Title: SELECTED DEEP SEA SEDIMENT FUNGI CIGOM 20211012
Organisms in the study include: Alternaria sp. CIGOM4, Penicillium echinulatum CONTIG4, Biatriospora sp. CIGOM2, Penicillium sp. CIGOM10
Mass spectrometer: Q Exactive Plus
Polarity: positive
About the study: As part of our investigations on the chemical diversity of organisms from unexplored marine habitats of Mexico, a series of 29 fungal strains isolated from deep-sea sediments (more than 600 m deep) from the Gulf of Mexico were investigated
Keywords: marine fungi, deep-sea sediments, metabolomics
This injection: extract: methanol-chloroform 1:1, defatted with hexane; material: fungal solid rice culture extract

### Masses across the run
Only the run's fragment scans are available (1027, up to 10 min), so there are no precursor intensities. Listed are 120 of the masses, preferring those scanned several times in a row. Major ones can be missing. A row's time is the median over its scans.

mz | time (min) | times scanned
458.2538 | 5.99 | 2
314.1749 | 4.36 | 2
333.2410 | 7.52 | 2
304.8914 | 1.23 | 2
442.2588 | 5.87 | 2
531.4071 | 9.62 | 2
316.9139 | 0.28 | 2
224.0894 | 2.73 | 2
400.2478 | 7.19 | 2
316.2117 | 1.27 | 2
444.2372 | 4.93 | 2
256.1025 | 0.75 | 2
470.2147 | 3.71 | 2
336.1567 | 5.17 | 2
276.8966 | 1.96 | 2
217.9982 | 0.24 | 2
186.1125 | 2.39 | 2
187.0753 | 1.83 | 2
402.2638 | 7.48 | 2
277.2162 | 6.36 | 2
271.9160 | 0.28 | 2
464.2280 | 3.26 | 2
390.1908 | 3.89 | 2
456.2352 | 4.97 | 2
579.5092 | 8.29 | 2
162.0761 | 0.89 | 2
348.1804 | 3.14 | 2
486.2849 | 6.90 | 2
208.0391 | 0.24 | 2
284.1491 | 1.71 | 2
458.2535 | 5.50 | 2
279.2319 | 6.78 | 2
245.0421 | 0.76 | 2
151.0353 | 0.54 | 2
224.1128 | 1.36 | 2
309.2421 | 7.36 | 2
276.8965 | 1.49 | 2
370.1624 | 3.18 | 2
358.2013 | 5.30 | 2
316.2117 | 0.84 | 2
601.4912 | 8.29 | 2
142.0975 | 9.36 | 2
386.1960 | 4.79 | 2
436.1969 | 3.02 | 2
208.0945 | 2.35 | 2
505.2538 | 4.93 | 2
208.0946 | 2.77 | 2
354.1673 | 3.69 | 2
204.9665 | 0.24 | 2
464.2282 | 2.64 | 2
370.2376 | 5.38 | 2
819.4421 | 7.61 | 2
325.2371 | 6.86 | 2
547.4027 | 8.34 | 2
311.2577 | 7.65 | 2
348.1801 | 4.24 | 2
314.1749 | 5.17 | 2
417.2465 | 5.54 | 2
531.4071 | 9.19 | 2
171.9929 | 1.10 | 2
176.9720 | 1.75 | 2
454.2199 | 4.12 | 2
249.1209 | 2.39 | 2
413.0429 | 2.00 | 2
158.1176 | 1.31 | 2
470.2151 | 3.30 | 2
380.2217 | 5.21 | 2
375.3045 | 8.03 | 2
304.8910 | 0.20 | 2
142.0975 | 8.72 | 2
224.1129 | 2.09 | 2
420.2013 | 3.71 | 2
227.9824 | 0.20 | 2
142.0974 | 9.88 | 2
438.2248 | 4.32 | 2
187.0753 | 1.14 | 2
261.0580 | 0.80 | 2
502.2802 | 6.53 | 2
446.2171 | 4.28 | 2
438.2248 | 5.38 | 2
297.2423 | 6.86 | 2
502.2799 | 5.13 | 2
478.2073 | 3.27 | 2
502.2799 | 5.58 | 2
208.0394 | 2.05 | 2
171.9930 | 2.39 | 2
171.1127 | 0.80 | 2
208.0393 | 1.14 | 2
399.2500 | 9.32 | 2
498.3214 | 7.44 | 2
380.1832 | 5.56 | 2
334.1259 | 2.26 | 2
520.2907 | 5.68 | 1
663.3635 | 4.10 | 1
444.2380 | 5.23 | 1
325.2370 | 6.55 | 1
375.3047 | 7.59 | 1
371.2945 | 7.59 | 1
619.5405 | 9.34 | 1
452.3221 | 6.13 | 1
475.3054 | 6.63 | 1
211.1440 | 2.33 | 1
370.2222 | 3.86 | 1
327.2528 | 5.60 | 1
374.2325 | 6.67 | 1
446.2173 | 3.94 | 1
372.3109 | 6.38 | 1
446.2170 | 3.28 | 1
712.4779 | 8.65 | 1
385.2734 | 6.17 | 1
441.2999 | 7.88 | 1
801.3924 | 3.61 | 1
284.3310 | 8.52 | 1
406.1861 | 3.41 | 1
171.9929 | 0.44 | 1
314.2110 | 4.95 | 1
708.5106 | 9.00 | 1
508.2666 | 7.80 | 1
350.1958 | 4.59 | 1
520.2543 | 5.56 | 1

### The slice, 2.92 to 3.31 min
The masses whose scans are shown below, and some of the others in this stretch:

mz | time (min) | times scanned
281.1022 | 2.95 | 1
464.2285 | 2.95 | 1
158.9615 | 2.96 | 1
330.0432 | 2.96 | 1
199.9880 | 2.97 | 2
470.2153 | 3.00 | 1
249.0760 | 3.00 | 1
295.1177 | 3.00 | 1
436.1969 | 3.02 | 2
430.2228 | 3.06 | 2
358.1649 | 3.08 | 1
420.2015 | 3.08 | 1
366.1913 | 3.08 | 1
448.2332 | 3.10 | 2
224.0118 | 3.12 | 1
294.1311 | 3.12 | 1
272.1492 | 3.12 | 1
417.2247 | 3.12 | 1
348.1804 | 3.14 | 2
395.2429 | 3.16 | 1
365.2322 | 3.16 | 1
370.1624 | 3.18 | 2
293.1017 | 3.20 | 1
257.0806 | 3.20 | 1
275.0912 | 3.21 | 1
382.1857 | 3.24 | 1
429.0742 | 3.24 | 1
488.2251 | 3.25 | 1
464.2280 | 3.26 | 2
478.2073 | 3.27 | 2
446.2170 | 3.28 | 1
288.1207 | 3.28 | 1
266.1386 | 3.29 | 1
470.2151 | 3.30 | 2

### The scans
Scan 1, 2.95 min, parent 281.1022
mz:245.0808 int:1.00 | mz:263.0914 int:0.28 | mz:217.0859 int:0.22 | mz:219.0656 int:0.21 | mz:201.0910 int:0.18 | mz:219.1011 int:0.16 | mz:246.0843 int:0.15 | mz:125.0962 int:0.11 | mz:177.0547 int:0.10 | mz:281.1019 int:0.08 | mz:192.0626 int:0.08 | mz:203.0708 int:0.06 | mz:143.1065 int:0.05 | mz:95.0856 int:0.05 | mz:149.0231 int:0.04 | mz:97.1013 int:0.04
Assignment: Likely formula C14H16O6 ([M+H]+, ion C14H17O6+). Estimated probability 0.93.
Assigned peaks:
  281.1019 C14H17O6+ precursor
  263.0914 C14H15O5+
  245.0808 C14H13O4+
  219.1011 C13H15O3+
  219.0656 C12H11O4+
  217.0859 C13H13O3+
  203.0708 C12H11O3+
  201.0910 C13H13O2+
  177.0547 C10H9O3+
  149.0231 C8H5O3+
  125.0962 C8H13O+
  97.1013 C7H13+
  95.0856 C7H11+

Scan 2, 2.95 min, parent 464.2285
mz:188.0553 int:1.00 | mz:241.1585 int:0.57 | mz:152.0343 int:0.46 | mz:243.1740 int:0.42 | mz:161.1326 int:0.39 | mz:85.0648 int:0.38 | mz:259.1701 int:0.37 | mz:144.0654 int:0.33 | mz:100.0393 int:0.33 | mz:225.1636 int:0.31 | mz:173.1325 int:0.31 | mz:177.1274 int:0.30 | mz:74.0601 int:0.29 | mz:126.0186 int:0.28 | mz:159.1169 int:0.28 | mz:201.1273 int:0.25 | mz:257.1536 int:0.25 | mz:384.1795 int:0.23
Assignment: Likely formula C24H33NO8 ([M+H]+, ion C24H34NO8+). Estimated probability 0.77.
Assigned peaks:
  384.1795 C22H26NO5+
  259.1701 C17H23O2+
  257.1536 C17H21O2+
  243.1740 C17H23O+
  241.1585 C17H21O+
  225.1636 C17H21+
  201.1273 C14H17O+
  188.0553 C7H10NO5+
  177.1274 C12H17O+
  152.0343 C7H6NO3+
  144.0654 C6H10NO3+
  126.0186 C5H4NO3+
  100.0393 C4H6NO2+
  85.0648 C5H9O+
  74.0601 C3H8NO+

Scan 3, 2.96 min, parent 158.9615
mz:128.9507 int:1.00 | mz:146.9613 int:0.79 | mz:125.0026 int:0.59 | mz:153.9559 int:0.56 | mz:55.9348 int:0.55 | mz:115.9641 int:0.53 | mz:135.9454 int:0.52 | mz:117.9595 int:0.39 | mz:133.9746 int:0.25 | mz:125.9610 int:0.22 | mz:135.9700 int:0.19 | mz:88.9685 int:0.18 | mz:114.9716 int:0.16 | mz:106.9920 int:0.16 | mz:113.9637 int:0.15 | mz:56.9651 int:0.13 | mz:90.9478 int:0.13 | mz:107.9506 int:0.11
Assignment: Reads as salt cluster ion. Estimated probability 0.80.

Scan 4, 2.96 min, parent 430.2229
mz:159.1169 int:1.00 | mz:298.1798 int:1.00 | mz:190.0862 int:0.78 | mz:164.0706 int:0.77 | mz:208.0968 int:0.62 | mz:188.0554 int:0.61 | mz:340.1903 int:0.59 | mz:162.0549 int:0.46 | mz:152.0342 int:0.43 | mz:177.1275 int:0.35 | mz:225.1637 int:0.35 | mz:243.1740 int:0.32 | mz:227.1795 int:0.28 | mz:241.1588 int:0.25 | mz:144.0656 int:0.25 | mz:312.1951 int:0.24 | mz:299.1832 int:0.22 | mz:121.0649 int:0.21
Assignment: Ion formula probably C24H32NO6+. Another ion of the same compound would help confirm this. Estimated probability 0.80.
Assigned peaks:
  340.1903 C21H26NO3+
  312.1951 C20H26NO2+
  298.1798 C19H24NO2+
  243.1740 C17H23O+
  241.1588 C17H21O+
  227.1795 C17H23+
  225.1637 C17H21+
  208.0968 C11H14NO3+
  190.0862 C11H12NO2+
  188.0554 C7H10NO5+
  177.1275 C12H17O+
  164.0706 C9H10NO2+
  162.0549 C9H8NO2+
  152.0342 C7H6NO3+
  144.0656 C6H10NO3+
  121.0649 C8H9O+

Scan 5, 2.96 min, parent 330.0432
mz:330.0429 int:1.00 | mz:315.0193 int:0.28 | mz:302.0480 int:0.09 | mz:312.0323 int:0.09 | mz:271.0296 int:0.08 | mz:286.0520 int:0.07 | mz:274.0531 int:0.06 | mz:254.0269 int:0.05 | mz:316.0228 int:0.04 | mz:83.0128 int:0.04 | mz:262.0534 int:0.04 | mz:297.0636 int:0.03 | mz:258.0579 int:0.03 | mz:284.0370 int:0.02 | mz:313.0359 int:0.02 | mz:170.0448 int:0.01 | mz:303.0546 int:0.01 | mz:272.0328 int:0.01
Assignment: Likely formula C16H11NO5S ([M+H]+, ion C16H12NO5S+). Estimated probability 0.95.
Assigned peaks:
  330.0429 C16H12NO5S+ precursor
  315.0193 C15H9NO5S+•
  312.0323 C16H10NO4S+
  302.0480 C15H12NO4S+
  297.0636 C16H11NO5+•
  284.0370 C15H10NO3S+
  274.0531 C14H12NO3S+
  271.0296 C14H9NO3S+•
  258.0579 C14H12NO2S+
  254.0269 C14H8NO2S+
  83.0128 C4H3O2+

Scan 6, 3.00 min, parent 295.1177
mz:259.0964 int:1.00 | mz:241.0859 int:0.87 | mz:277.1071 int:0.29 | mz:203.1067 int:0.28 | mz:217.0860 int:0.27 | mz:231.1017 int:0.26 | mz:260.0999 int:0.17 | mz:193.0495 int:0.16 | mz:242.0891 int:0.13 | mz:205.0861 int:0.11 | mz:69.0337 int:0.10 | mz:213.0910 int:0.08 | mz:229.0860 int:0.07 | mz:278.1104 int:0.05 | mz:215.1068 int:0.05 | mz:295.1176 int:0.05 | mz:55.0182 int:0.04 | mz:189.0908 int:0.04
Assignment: Likely formula C15H18O6 ([M+H]+, ion C15H19O6+). Estimated probability 1.00.
Possible structures for C15H18O6 [M+H]+ (probability):
  0.29 COc1cc(O)c2c(c1)C1CC(O)C(O)CC1(C)OC2=O
  0.03 Scytalol A, COc1cc(O)c2c(c1)C(O)C1CC(C)(O)OCC1C2=O
  0.68 other
Assigned peaks:
  295.1176 C15H19O6+ precursor
  277.1071 C15H17O5+
  259.0964 C15H15O4+
  241.0859 C15H13O3+
  231.1017 C14H15O3+
  229.0860 C14H13O3+
  217.0860 C13H13O3+
  215.1068 C14H15O2+
  213.0910 C14H13O2+
  205.0861 C12H13O3+
  203.1067 C13H15O2+
  193.0495 C10H9O4+
  189.0908 C12H13O2+
  69.0337 C4H5O+
  55.0182 C3H3O+

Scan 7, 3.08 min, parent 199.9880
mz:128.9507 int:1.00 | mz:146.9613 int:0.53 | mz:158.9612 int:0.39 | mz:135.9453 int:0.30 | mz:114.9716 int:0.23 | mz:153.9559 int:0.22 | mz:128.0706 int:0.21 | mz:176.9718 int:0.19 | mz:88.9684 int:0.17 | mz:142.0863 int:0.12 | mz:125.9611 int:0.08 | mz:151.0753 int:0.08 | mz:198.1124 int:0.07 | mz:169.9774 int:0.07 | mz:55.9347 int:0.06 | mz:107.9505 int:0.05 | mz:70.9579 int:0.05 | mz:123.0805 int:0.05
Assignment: Reads as inorganic or metal-containing ion. Estimated probability 0.80.

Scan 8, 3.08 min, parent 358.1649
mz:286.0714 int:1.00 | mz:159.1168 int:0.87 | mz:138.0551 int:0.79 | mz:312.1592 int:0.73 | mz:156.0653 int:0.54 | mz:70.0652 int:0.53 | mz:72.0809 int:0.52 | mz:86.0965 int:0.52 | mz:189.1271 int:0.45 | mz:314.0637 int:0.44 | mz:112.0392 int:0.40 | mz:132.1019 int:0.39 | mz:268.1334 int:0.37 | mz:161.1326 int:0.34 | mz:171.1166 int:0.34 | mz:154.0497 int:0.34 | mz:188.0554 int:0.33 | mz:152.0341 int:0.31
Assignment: Ion formula probably C20H24NO5+. Estimated probability 0.89.
Assigned peaks:
  312.1592 C19H22NO3+
  286.0714 C15H12NO5+
  268.1334 C17H18NO2+
  189.1271 C13H17O+
  188.0554 C7H10NO5+
  171.1166 C13H15+
  156.0653 C7H10NO3+
  154.0497 C7H8NO3+
  152.0341 C7H6NO3+
  138.0551 C7H8NO2+
  132.1019 C6H14NO2+
  112.0392 C5H6NO2+
  86.0965 C5H12N+
  72.0809 C4H10N+
  70.0652 C4H8N+

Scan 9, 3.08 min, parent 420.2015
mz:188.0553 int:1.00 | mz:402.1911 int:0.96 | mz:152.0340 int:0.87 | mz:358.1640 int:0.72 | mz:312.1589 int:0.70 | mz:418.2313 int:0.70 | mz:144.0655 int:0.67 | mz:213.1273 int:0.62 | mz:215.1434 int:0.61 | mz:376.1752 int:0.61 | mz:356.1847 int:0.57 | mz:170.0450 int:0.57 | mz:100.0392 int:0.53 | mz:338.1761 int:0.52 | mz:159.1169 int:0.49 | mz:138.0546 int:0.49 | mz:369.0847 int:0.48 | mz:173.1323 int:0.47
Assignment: Likely formula C22H29NO7 ([M+H]+, ion C22H30NO7+). Estimated probability 0.94.
Assigned peaks:
  402.1911 C22H28NO6+
  376.1752 C20H26NO6+
  358.1640 C20H24NO5+
  356.1847 C21H26NO4+
  338.1761 C21H24NO3+
  312.1589 C19H22NO3+
  215.1434 C15H19O+
  213.1273 C15H17O+
  188.0553 C7H10NO5+
  170.0450 C7H8NO4+
  152.0340 C7H6NO3+
  144.0655 C6H10NO3+
  138.0546 C7H8NO2+
  100.0392 C4H6NO2+

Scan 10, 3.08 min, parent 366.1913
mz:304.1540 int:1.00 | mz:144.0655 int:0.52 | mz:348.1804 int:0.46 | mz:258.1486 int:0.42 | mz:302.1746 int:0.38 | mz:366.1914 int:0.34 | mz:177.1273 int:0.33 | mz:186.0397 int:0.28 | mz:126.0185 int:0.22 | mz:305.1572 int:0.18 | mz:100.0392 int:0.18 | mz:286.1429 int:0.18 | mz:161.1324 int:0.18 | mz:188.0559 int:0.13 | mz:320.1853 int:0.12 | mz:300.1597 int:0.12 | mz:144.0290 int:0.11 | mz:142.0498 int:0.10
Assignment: Likely formula C19H27NO6 ([M+H]+, ion C19H28NO6+). Estimated probability 0.92.
Assigned peaks:
  366.1914 C19H28NO6+ precursor
  348.1804 C19H26NO5+
  320.1853 C18H26NO4+
  304.1540 C17H22NO4+
  302.1746 C18H24NO3+
  300.1597 C18H22NO3+
  286.1429 C17H20NO3+
  258.1486 C16H20NO2+
  188.0559 C7H10NO5+
  186.0397 C7H8NO5+
  177.1273 C12H17O+
  144.0655 C6H10NO3+
  144.0290 C5H6NO4+
  142.0498 C6H8NO3+
  126.0185 C5H4NO3+
  100.0392 C4H6NO2+

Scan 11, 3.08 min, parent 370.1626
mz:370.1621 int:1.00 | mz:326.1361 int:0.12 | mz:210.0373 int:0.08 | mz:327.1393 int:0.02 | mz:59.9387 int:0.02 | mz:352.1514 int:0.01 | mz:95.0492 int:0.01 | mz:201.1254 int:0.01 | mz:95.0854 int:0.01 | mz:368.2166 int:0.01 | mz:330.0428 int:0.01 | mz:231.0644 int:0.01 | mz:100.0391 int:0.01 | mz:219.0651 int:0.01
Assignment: Likely formula C19H25NO5 ([M+Na]+, ion C19H25NNaO5+). Estimated probability 0.87.
Possible structures for C19H25NO5 [M+Na]+ (probability):
  0.05 CC(O)C1NC(=O)C(=C(O)C2(C)C(C)C=CC3CC(O)C=CC32)C1=O (in silico)
  0.05 CC1C=CC2CCCCC2C1c1cc(ONCCO)c(C=O)c(=O)o1
  0.90 other
Assigned peaks:
  370.1621 C19H25NNaO5+ precursor
  352.1514 C19H23NNaO4+
  326.1361 C17H21NNaO4+
  231.0644 C13H11O4+
  219.0651 C12H11O4+
  210.0373 C7H9NNaO5+
  201.1254 C12H18NaO+
  100.0391 C4H6NO2+
  95.0854 C7H11+
  95.0492 C6H7O+

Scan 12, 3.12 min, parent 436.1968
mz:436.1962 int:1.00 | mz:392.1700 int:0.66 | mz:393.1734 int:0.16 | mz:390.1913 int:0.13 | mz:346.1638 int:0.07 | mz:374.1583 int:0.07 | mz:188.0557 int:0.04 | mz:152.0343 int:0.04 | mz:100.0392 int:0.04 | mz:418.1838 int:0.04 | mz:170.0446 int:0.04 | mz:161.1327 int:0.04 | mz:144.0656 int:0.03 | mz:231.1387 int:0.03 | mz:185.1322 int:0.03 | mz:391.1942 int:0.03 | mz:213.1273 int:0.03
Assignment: Composition C22H30NO8+; not identified further. Estimated probability 0.96.
Assigned peaks:
  436.1962 C22H30NO8+ precursor
  392.1700 C20H26NO7+
  390.1913 C21H28NO6+
  346.1638 C19H24NO5+
  231.1387 C15H19O2+
  213.1273 C15H17O+
  188.0557 C7H10NO5+
  185.1322 C14H17+
  170.0446 C7H8NO4+
  152.0343 C7H6NO3+
  144.0656 C6H10NO3+
  100.0392 C4H6NO2+

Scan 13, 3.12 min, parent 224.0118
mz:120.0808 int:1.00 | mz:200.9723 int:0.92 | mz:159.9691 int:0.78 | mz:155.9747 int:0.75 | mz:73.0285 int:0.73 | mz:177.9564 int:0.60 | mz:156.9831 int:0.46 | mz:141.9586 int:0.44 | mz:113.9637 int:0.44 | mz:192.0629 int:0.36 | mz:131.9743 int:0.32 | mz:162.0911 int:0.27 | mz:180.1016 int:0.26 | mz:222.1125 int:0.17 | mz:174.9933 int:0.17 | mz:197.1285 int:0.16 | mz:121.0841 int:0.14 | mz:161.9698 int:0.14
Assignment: Unknown.

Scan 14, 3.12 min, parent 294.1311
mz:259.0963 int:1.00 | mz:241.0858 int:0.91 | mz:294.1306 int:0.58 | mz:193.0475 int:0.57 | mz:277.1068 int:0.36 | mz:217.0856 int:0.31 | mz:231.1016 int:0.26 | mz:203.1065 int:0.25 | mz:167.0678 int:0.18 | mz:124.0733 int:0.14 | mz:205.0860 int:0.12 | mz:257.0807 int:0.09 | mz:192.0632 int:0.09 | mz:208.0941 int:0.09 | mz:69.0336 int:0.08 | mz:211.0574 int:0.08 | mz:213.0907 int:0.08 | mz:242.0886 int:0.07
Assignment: Composition C13H21NNaO5+; not identified further. Another ion of the same compound would help confirm this.

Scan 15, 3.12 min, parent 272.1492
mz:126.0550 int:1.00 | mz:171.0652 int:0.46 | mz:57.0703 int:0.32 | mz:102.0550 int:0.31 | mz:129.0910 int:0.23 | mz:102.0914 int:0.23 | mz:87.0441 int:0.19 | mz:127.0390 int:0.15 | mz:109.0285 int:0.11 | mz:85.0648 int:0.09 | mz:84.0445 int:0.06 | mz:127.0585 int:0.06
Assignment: Ion formula probably C13H22NO5+. Estimated probability 0.77.
Assigned peaks:
  171.0652 C8H11O4+
  129.0910 C7H13O2+
  127.0390 C6H7O3+
  126.0550 C6H8NO2+
  109.0285 C6H5O2+
  102.0914 C5H12NO+
  102.0550 C4H8NO2+
  87.0441 C4H7O2+
  85.0648 C5H9O+
  84.0445 C4H6NO+
  57.0703 C4H9+

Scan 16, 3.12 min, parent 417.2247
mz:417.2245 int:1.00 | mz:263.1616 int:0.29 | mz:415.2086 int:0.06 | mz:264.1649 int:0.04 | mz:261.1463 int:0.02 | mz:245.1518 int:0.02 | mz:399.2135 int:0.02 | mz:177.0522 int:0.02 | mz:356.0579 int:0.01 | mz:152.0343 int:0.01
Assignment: Likely formula C22H34O6 ([M+Na]+, ion C22H34NaO6+). Estimated probability 0.83.
Assigned peaks:
  417.2245 C22H34NaO6+ precursor
  399.2135 C22H32NaO5+
  263.1616 C14H24NaO3+
  261.1463 C14H22NaO3+
  245.1518 C14H22NaO2+
  177.0522 C8H10NaO3+

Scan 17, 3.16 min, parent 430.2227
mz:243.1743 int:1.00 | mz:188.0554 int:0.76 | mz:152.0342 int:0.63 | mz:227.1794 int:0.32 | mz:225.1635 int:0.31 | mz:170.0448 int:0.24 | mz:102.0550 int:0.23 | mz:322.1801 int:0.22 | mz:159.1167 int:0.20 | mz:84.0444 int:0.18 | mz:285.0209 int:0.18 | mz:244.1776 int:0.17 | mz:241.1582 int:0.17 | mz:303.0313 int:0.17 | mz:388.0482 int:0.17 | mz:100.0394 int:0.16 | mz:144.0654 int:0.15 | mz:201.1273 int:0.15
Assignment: Likely formula C24H31NO6 ([M+H]+, ion C24H32NO6+). Estimated probability 0.95.
Assigned peaks:
  322.1801 C21H24NO2+
  243.1743 C17H23O+
  241.1582 C17H21O+
  227.1794 C17H23+
  225.1635 C17H21+
  201.1273 C14H17O+
  188.0554 C7H10NO5+
  170.0448 C7H8NO4+
  152.0342 C7H6NO3+
  144.0654 C6H10NO3+
  102.0550 C4H8NO2+
  100.0394 C4H6NO2+
  84.0444 C4H6NO+

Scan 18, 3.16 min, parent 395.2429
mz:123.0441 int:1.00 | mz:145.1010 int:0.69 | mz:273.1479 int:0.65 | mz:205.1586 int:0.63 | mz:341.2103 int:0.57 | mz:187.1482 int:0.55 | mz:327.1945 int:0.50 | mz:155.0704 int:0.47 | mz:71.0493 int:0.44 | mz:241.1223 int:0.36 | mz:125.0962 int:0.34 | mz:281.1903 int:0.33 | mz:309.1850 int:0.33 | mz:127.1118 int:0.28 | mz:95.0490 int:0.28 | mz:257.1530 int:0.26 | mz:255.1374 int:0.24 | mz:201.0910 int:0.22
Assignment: Comes out with scan 16, and together they fit one molecule, C22H34O6, as [M+Na]+ there and [M+H]+ here. So this ion is probably C22H35O6+.
Assigned peaks:
  341.2103 C22H29O3+
  327.1945 C21H27O3+
  309.1850 C21H25O2+
  281.1903 C20H25O+
  205.1586 C14H21O+
  201.0910 C13H13O2+
  187.1482 C14H19+
  155.0704 C8H11O3+
  145.1010 C11H13+
  127.1118 C8H15O+
  125.0962 C8H13O+
  123.0441 C7H7O2+
  95.0490 C6H7O+
  71.0493 C4H7O+

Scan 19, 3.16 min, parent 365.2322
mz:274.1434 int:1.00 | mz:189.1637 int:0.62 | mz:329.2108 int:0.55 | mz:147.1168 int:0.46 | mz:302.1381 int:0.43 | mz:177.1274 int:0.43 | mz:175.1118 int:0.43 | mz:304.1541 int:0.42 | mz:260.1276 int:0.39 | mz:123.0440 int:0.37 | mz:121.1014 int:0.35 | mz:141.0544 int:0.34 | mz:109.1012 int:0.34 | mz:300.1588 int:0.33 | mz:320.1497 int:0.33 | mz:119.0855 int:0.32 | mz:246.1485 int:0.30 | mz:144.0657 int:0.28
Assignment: Composition C21H33O5+; not identified further.

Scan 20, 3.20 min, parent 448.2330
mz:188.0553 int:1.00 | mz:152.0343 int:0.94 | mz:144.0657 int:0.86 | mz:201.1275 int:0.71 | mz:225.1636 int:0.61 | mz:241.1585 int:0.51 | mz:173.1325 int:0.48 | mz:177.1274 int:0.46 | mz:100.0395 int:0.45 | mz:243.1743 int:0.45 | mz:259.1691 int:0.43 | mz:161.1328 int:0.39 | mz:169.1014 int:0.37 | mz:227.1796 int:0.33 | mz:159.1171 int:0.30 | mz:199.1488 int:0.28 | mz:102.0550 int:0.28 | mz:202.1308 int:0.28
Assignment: Likely formula C24H33NO7 ([M+H]+, ion C24H34NO7+). Estimated probability 0.93.
Assigned peaks:
  259.1691 C17H23O2+
  243.1743 C17H23O+
  241.1585 C17H21O+
  227.1796 C17H23+
  225.1636 C17H21+
  201.1275 C14H17O+
  199.1488 C15H19+
  188.0553 C7H10NO5+
  177.1274 C12H17O+
  169.1014 C13H13+
  152.0343 C7H6NO3+
  144.0657 C6H10NO3+
  102.0550 C4H8NO2+
  100.0395 C4H6NO2+

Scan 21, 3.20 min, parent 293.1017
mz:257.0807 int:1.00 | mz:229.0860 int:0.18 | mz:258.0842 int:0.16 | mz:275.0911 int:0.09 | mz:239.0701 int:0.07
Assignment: Neutral formula C15H16O6 ([M+H]+); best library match Altenuene, SMILES COc1cc(O)c2c(c1)C1=CC(O)C(O)CC1(C)OC2=O.
Assigned peaks:
  275.0911 C15H15O5+
  257.0807 C15H13O4+
  239.0701 C15H11O3+
  229.0860 C14H13O3+

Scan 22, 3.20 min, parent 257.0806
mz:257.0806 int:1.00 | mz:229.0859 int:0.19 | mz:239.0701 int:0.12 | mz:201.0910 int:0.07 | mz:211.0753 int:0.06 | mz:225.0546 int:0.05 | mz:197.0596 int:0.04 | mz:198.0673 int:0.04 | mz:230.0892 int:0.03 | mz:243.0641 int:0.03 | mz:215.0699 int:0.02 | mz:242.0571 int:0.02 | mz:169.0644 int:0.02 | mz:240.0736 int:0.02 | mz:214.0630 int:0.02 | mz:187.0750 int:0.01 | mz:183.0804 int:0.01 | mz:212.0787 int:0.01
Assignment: Comes out with scan 21, and together they fit one molecule, C15H16O6, as [M+H]+ there and [M+H-2H2O]+ here. That would make the ion C15H13O4+.
Assigned peaks:
  257.0806 C15H13O4+ precursor
  242.0571 C14H10O4+•
  239.0701 C15H11O3+
  229.0859 C14H13O3+
  225.0546 C14H9O3+
  211.0753 C14H11O2+
  201.0910 C13H13O2+
  198.0673 C13H10O2+•
  197.0596 C13H9O2+
  187.0750 C12H11O2+
  183.0804 C13H11O+

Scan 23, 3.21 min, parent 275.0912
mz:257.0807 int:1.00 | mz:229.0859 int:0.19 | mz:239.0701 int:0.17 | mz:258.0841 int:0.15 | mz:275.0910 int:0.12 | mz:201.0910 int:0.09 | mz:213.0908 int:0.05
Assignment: Elutes with scan 21, and the two masses fit one molecule, C15H16O6, as [M+H]+ there and [M+H-H2O]+ here. The ion is then C15H15O5+.
Possible structures (probability):
  0.06 Altenuene, COc1cc(O)c2c(c1)C1=CC(O)C(O)CC1(C)OC2=O as [M+H-H2O]+
  0.05 (R)Semivioxanthin, COc1cc(O)c2c(O)c3c(cc2c1)CC(C)OC3=O as [M+H]+
  0.03 COc1cc(O)c2c(c1)C1=CC(=O)CCC1(C)OC2=O as [M+H]+ (in silico)
  0.86 other
Assigned peaks:
  275.0910 C15H15O5+ precursor
  257.0807 C15H13O4+
  239.0701 C15H11O3+
  229.0859 C14H13O3+
  213.0908 C14H13O2+
  201.0910 C13H13O2+

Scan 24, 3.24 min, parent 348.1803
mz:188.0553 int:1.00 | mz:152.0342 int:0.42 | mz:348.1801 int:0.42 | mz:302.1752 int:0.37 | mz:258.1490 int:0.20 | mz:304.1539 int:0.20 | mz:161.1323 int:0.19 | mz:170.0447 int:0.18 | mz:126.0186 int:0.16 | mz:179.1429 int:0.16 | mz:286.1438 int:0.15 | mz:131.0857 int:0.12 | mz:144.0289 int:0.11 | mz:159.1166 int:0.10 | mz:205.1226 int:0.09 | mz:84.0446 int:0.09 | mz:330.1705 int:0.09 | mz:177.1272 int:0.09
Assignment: Elutes with scan 10, and together they fit one molecule, C19H27NO6, as [M+H]+ there and [M+H-H2O]+ here. The ion is then C19H26NO5+.
Assigned peaks:
  348.1801 C19H26NO5+ precursor
  330.1705 C19H24NO4+
  304.1539 C17H22NO4+
  302.1752 C18H24NO3+
  286.1438 C17H20NO3+
  258.1490 C16H20NO2+
  205.1226 C13H17O2+
  188.0553 C7H10NO5+
  179.1429 C12H19O+
  177.1272 C12H17O+
  170.0447 C7H8NO4+
  152.0342 C7H6NO3+
  144.0289 C5H6NO4+
  131.0857 C10H11+
  126.0186 C5H4NO3+
  84.0446 C4H6NO+

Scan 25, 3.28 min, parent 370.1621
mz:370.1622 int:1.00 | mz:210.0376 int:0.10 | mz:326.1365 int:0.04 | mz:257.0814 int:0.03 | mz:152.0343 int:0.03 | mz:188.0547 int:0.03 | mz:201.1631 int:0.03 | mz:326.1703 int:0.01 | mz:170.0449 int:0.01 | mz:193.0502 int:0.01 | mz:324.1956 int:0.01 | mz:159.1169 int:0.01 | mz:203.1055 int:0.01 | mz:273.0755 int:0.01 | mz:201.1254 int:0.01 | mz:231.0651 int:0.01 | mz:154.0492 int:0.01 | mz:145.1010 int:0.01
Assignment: Ion formula probably C19H25NNaO5+. Estimated probability 0.82.
Assigned peaks:
  370.1622 C19H25NNaO5+ precursor
  326.1365 C17H21NNaO4+
  273.0755 C15H13O5+
  257.0814 C15H13O4+
  231.0651 C13H11O4+
  210.0376 C7H9NNaO5+
  201.1631 C15H21+
  201.1254 C12H18NaO+
  193.0502 C10H9O4+
  188.0547 C7H10NO5+
  170.0449 C7H8NO4+
  154.0492 C7H8NO3+
  152.0343 C7H6NO3+
  145.1010 C11H13+

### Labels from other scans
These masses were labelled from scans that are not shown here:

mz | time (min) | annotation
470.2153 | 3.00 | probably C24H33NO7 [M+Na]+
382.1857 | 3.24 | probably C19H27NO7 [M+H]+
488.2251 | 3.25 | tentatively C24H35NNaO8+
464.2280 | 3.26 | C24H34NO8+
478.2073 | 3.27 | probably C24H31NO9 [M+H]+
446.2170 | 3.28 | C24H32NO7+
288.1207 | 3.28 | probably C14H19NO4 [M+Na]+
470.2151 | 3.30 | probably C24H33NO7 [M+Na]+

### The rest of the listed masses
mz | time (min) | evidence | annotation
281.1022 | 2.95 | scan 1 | probably C14H16O6 [M+H]+
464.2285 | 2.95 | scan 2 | probably C24H33NO8 [M+H]+
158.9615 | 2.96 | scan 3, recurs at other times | probably a salt cluster ion (perhaps background, or a peak's tail)
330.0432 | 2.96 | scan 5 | probably C16H11NO5S [M+H]+
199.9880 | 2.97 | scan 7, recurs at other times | probably an inorganic or metal-containing ion (perhaps background, or a peak's tail)
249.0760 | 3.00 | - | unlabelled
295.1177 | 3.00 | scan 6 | probably C15H18O6 [M+H]+
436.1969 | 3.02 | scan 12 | C22H30NO8+
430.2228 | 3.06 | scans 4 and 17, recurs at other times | probably C24H31NO6 [M+H]+ (perhaps background, or a peak's tail)
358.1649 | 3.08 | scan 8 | tentatively C20H24NO5+
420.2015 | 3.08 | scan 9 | probably C22H29NO7 [M+H]+
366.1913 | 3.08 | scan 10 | probably C19H27NO6 [M+H]+
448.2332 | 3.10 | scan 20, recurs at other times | probably C24H33NO7 [M+H]+ (perhaps background, or a peak's tail)
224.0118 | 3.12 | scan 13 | unlabelled
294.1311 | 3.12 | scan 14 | probably C13H21NNaO5+
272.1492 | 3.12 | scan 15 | tentatively C13H22NO5+
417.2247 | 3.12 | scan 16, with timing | probably [M+Na]+ of the molecule that gives 395.2429 (C22H34O6)
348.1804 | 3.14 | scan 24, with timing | probably [M+H-H2O]+ of the molecule that gives 366.1913 (C19H27NO6)
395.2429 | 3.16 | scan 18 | probably C22H34O6 [M+H]+
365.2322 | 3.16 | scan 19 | probably C21H33O5+
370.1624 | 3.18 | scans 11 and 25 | probably C19H25NO5 [M+Na]+
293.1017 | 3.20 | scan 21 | putatively Altenuene, C15H16O6 [M+H]+
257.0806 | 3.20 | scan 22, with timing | probably [M+H-2H2O]+ of the molecule that gives 293.1017 (putatively Altenuene)
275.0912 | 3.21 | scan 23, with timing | probably [M+H-H2O]+ of the molecule that gives 293.1017 (putatively Altenuene)
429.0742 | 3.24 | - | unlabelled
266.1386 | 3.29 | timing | probably [M+H]+ of the molecule that gives 288.1207 (C14H19NO4)

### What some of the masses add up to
- At 3.08 min, 2 masses probably come from one molecule, C19H27NO6: 366.1913 [M+H]+ and 348.1804 [M+H-H2O]+.
- At 3.16 min, 2 masses probably come from one molecule, C22H34O6: 395.2429 [M+H]+ and 417.2247 [M+Na]+.
- At 3.20 min, 3 masses probably come from one molecule, putatively Altenuene (C15H16O6): 293.1017 [M+H]+, 275.0912 [M+H-H2O]+ and 257.0806 [M+H-2H2O]+.
- At 3.28 min, 2 masses probably come from one molecule, C14H19NO4: 288.1207 [M+Na]+ and 266.1386 [M+H]+.